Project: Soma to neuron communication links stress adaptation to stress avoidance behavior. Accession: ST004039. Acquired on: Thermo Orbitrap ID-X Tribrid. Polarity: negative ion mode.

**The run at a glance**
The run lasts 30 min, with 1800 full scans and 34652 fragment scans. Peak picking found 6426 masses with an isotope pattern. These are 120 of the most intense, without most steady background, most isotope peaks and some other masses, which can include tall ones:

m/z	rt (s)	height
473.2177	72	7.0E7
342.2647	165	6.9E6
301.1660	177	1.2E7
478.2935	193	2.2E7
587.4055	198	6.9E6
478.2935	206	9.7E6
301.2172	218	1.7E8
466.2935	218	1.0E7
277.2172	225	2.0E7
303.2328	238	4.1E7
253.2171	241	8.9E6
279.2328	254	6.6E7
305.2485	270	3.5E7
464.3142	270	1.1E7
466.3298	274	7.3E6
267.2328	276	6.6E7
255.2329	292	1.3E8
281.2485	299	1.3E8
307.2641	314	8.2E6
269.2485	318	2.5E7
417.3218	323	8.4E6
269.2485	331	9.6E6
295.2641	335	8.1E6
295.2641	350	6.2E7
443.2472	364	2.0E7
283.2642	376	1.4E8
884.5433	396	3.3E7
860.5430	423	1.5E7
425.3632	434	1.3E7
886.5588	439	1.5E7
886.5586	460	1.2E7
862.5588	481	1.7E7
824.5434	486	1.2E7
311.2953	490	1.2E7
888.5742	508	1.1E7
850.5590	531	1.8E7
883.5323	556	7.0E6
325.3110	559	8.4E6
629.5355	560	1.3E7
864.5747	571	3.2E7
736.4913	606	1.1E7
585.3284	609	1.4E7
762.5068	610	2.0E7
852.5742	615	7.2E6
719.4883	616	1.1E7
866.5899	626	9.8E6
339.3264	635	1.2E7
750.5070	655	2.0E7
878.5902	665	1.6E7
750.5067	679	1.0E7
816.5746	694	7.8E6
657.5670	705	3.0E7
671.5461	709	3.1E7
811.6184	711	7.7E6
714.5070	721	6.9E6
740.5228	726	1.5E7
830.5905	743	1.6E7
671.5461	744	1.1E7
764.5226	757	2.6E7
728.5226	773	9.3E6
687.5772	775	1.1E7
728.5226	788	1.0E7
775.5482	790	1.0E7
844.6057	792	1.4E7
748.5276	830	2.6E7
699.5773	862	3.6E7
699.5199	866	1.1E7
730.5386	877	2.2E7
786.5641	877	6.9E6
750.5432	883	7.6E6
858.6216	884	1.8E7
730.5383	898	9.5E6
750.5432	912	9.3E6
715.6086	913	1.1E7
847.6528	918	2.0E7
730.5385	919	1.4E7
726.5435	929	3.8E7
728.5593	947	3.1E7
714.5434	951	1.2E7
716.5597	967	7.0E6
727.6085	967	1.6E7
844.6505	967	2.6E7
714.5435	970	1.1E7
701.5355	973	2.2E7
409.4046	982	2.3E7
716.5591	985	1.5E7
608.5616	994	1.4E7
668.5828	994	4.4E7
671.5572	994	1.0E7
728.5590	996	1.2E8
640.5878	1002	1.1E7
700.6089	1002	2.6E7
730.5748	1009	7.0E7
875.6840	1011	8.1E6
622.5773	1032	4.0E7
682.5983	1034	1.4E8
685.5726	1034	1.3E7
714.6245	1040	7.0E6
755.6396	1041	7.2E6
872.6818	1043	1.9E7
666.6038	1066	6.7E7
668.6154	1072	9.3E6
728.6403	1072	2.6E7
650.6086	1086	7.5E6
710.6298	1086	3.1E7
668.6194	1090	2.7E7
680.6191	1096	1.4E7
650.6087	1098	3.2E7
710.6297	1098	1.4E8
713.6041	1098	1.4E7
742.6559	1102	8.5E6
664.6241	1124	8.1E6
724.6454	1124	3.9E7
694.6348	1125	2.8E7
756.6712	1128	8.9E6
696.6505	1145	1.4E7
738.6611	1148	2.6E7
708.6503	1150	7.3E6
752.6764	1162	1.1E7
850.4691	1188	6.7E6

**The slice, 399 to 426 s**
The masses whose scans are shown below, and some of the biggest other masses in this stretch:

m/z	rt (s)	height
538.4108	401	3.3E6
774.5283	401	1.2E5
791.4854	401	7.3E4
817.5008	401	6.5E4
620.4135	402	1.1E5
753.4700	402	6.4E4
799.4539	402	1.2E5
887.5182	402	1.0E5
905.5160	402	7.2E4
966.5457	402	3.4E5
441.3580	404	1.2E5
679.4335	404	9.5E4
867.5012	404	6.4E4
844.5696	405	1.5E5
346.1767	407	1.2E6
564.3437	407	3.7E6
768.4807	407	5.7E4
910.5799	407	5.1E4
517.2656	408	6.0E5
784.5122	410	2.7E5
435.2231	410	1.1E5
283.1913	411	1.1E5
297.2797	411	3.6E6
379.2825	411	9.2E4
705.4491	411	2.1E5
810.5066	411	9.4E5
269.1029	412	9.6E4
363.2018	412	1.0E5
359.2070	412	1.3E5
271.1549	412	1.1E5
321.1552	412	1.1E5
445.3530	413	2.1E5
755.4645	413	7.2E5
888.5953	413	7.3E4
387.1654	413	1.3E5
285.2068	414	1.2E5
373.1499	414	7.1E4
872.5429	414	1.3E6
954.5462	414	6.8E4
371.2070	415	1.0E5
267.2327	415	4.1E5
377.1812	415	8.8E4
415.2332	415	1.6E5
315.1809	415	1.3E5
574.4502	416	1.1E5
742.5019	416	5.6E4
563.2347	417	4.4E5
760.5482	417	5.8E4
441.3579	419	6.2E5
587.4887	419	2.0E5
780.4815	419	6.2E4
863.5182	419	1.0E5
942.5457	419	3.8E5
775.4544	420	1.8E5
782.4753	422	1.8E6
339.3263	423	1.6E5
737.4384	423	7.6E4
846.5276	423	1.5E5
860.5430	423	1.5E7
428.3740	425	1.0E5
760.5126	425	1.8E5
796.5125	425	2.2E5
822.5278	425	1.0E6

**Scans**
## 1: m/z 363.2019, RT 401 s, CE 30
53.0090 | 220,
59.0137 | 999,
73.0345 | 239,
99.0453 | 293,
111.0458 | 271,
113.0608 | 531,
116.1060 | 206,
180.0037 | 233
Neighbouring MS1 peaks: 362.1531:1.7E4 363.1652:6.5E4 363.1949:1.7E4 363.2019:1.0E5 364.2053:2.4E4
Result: Tentative composition C17H31O8-. Confidence 0.69.

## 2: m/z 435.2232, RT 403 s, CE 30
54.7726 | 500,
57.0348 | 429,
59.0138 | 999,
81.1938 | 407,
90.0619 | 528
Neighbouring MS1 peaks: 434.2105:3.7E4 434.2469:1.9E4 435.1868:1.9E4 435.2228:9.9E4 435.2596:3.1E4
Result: The ion is C20H35O10-. This scan alone may not settle the call. Much of the strong signal is not assigned to this ion.

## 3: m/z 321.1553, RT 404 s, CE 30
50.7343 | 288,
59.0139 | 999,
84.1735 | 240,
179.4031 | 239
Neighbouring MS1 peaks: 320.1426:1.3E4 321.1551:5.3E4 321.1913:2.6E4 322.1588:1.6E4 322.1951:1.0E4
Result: Tentative composition C14H25O8-. This scan alone may not settle the call. Confidence 0.88.

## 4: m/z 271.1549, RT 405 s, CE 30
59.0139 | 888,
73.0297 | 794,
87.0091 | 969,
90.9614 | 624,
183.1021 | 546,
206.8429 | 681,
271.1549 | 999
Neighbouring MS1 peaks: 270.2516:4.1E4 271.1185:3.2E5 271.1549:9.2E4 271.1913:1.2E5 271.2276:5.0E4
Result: Tentative composition C14H23O5-. Confidence 0.62. The spectrum may be mixed.

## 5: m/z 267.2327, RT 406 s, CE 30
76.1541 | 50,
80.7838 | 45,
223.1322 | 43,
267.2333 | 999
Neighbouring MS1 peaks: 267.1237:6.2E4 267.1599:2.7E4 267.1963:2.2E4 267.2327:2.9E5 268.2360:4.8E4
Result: Tentative composition C17H31O2-. Another ion of the same compound would help confirm this.

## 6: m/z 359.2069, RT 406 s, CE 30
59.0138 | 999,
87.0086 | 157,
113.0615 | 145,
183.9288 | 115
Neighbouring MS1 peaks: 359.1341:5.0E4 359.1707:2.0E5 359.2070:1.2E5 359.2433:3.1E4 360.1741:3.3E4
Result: Assigned product ions: 113.0615 C6H9O2-, 87.0086 C3H3O3-, 59.0138 C2H3O2-. The ion is C18H31O7-. Confidence 0.98.

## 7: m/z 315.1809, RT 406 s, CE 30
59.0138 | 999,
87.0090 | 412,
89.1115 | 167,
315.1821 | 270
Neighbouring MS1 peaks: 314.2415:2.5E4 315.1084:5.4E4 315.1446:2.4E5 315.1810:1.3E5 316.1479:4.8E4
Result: The ion is C16H27O6-. Confidence 0.92.

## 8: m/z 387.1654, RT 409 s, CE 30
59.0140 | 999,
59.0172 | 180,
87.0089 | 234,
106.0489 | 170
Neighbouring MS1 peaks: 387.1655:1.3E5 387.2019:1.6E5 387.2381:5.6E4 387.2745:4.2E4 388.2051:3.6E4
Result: Fragments: 87.0089 C3H3O3-, 59.0140 C2H3O2-. The ion is C18H27O9-. Confidence 0.91.

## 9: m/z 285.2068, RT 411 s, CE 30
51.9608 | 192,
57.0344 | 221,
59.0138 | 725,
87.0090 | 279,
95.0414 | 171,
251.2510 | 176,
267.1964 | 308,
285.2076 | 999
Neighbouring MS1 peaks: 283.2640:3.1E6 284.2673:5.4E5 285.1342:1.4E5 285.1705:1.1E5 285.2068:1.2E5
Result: Assigned product ions: 267.1964 C16H27O3-, 87.0090 C3H3O3-, 59.0138 C2H3O2-, 57.0344 C3H5O-. The ion is C16H29O4-. Confidence 0.99.

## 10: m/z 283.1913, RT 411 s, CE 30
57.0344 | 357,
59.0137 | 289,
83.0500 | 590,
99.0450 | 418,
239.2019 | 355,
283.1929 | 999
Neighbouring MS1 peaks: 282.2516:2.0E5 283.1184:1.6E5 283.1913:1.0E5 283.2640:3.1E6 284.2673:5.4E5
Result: The ion is C16H27O4-. Confidence 0.94.

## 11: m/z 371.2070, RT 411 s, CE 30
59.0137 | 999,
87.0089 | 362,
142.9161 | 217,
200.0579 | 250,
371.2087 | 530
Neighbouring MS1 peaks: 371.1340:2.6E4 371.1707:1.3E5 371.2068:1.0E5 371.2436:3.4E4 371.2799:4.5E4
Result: The ion is C19H31O7-. Confidence 0.96.

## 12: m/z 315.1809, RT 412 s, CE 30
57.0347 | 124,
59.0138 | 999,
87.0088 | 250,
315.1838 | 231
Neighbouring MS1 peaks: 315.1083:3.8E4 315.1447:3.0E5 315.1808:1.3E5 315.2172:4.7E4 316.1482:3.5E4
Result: The ion is C16H27O6-. Confidence 0.99.

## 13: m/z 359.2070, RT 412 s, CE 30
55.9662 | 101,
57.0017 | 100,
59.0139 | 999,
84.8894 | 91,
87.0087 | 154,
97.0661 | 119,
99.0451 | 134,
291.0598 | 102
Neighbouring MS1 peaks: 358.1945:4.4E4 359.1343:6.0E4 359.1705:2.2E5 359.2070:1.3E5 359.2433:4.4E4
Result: The ion is C18H31O7-. Confidence 0.98.

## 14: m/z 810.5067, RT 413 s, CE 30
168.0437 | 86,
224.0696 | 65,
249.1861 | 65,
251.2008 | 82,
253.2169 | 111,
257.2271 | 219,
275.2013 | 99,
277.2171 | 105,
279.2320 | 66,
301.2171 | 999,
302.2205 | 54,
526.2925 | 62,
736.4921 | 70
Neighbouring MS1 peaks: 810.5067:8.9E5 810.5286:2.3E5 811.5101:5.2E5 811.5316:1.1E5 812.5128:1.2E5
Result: Fragment formulas: 301.2171 C20H29O2-, 257.2271 C19H29-, 253.2169 C16H29O2-. Ion C47H73NO8P-, likely [M-H]- of C47H74NO8P; structure open. Confidence 0.99.

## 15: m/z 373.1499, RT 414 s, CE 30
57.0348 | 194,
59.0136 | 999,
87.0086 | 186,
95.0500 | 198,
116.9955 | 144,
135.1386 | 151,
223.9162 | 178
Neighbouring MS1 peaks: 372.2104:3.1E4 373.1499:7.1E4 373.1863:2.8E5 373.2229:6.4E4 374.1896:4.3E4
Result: Peaks explained: 95.0500 C6H7O-, 59.0136 C2H3O2-, 57.0348 C3H5O-. The ion is C17H25O9-. Confidence 0.96.

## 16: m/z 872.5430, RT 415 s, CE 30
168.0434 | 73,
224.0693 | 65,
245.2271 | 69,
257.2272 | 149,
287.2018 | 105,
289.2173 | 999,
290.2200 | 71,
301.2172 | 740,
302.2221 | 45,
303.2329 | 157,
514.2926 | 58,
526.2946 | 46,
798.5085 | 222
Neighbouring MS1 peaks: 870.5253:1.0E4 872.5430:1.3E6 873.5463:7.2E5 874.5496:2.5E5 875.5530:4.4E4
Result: [M+CH3COO]- of PC 19:4_20:5, C47H76NO8P (rule-based lipid annotation).

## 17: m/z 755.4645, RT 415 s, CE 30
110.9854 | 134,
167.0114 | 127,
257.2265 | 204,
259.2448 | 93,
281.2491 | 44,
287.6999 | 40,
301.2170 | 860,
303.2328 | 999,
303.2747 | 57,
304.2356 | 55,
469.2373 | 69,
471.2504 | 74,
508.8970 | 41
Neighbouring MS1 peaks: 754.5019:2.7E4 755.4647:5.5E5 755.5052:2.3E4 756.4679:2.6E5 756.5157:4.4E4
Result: Assigned ions: 303.2328 C20H31O2-, 301.2170 C20H29O2-. Ion C44H68O8P-, likely [M-H]- of C44H69O8P; structure open. Confidence 0.99.
Ranked candidates for C44H69O8P [M-H]-: CCC=CCC=CCC=CCC=CCC=CCCCC(=O)OC(COC(=O)CCCC=CCC=CCC=CCC=CCCCCC)COP(=O)(O)OC (in silico) 0.15; other 0.85

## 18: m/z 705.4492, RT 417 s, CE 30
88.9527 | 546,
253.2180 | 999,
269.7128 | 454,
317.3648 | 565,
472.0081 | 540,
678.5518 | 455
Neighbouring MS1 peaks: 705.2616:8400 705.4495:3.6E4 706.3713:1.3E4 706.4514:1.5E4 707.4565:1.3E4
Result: Tentative composition C40H66O8P-. This scan alone may not settle the call. Much of the strong signal is not assigned to this ion.

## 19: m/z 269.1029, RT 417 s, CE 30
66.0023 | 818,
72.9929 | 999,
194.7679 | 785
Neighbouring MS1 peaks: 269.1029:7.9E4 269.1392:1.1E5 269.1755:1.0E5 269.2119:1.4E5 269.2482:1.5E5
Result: Tentative composition C13H17O6-. This scan alone may not settle the call. The spectrum may be mixed.

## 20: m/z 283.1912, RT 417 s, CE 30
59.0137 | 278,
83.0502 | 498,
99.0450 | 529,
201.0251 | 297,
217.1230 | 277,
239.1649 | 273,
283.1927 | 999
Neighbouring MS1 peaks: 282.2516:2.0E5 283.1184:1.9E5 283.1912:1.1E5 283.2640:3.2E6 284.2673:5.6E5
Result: [M-H]- of C16H28O4; best candidate, uncertain: 10-Hexyl-11,12-dioxatricyclo[7.2.1.01,6]dodecane-2,3-diol, CCCCCCC1OC23OC1CCC2CCC(O)C3O. This scan alone may not settle the call. Confidence 0.50. The spectrum may be mixed.
Ranked candidates for C16H28O4 [M-H]-: 10-Hexyl-11,12-dioxatricyclo[7.2.1.01,6]dodecane-2,3-diol, CCCCCCC1OC23OC1CCC2CCC(O)C3O 0.50; other 0.50

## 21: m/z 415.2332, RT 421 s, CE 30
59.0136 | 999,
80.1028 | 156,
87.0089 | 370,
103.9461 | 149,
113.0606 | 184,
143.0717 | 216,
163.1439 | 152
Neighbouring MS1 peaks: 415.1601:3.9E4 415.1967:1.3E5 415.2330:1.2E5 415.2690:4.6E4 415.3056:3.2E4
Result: Peaks explained: 143.0717 C7H11O3-, 113.0606 C6H9O2-, 87.0089 C3H3O3-, 59.0136 C2H3O2-. The ion is C21H35O8-. Confidence 0.98.

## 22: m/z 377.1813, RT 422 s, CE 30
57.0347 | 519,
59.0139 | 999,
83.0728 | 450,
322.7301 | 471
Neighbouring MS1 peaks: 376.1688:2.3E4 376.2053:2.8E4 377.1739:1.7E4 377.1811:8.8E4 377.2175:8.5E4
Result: Assigned product ions: 59.0139 C2H3O2-, 57.0347 C3H5O-. The ion is C17H29O9-. Confidence 0.90.

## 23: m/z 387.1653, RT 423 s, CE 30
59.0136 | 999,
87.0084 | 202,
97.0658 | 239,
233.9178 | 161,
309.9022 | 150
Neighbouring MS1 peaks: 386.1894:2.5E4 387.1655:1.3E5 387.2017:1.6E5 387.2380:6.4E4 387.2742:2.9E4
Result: The ion is C18H27O9-. Confidence 0.91.

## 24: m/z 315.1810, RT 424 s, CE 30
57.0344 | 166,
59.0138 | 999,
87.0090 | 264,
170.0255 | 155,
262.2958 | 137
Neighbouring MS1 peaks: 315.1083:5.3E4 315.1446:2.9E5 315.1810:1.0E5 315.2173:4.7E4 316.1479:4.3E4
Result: The ion is C16H27O6-. Confidence 0.99.

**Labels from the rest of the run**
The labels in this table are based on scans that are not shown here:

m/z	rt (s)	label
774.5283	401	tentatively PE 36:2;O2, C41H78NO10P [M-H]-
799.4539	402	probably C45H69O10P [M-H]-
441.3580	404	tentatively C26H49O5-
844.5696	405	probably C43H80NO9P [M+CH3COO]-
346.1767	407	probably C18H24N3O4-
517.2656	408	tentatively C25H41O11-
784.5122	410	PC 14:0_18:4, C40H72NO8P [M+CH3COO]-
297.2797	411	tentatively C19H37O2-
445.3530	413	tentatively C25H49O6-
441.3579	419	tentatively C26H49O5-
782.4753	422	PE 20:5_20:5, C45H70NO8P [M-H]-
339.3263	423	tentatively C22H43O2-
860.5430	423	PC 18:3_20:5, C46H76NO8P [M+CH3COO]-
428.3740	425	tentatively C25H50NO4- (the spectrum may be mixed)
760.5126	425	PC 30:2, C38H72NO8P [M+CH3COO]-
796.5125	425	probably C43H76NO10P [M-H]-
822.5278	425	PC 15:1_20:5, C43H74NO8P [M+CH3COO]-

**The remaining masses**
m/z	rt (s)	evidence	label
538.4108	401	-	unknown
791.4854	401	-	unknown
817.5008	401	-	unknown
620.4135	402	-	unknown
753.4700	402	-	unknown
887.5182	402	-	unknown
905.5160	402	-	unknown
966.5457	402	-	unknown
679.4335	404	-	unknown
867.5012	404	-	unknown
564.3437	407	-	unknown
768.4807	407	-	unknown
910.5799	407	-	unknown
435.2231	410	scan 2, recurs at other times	probably C20H35O10- (the spectrum may be mixed) (perhaps background, or a peak's tail)
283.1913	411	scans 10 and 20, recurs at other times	tentatively 10-Hexyl-11,12-dioxatricyclo[7.2.1.01,6]dodecane-2,3-diol, C16H28O4 [M-H]- (the spectrum may be mixed) (perhaps background, or a peak's tail)
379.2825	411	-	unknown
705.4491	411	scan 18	tentatively C40H66O8P- (the spectrum may be mixed)
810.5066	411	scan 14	probably C47H74NO8P [M-H]-
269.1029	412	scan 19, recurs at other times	tentatively C13H17O6- (the spectrum may be mixed) (perhaps background, or a peak's tail)
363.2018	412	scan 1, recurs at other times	tentatively C17H31O8- (perhaps background, or a peak's tail)
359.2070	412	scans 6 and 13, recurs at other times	C18H31O7- (perhaps background, or a peak's tail)
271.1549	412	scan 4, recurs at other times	tentatively C14H23O5- (the spectrum may be mixed) (perhaps background, or a peak's tail)
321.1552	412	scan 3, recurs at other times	tentatively C14H25O8- (perhaps background, or a peak's tail)
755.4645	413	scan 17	probably C44H69O8P [M-H]-
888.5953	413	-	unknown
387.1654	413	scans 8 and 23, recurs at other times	C18H27O9- (perhaps background, or a peak's tail)
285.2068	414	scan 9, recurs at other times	C16H29O4- (perhaps background, or a peak's tail)
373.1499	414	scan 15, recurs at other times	C17H25O9- (perhaps background, or a peak's tail)
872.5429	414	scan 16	PC 19:4_20:5, C47H76NO8P [M+CH3COO]-
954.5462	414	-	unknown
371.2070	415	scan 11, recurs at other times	C19H31O7- (perhaps background, or a peak's tail)
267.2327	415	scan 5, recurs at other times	tentatively C17H31O2- (perhaps background, or a peak's tail)
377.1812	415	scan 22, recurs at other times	C17H29O9- (perhaps background, or a peak's tail)
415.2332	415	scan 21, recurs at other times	C21H35O8- (perhaps background, or a peak's tail)
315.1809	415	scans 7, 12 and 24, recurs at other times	C16H27O6- (perhaps background, or a peak's tail)
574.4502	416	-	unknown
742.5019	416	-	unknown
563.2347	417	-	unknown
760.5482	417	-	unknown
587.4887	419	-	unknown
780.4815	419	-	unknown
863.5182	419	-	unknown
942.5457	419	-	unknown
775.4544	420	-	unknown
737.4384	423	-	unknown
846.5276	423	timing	probably [M+HCOO]- of the molecule that gives 860.5430 (PC 18:3_20:5)

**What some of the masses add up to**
- At 423 s, 2 masses probably come from one molecule, PC 18:3_20:5 (C46H76NO8P): 860.5430 [M+CH3COO]- and 846.5276 [M+HCOO]-.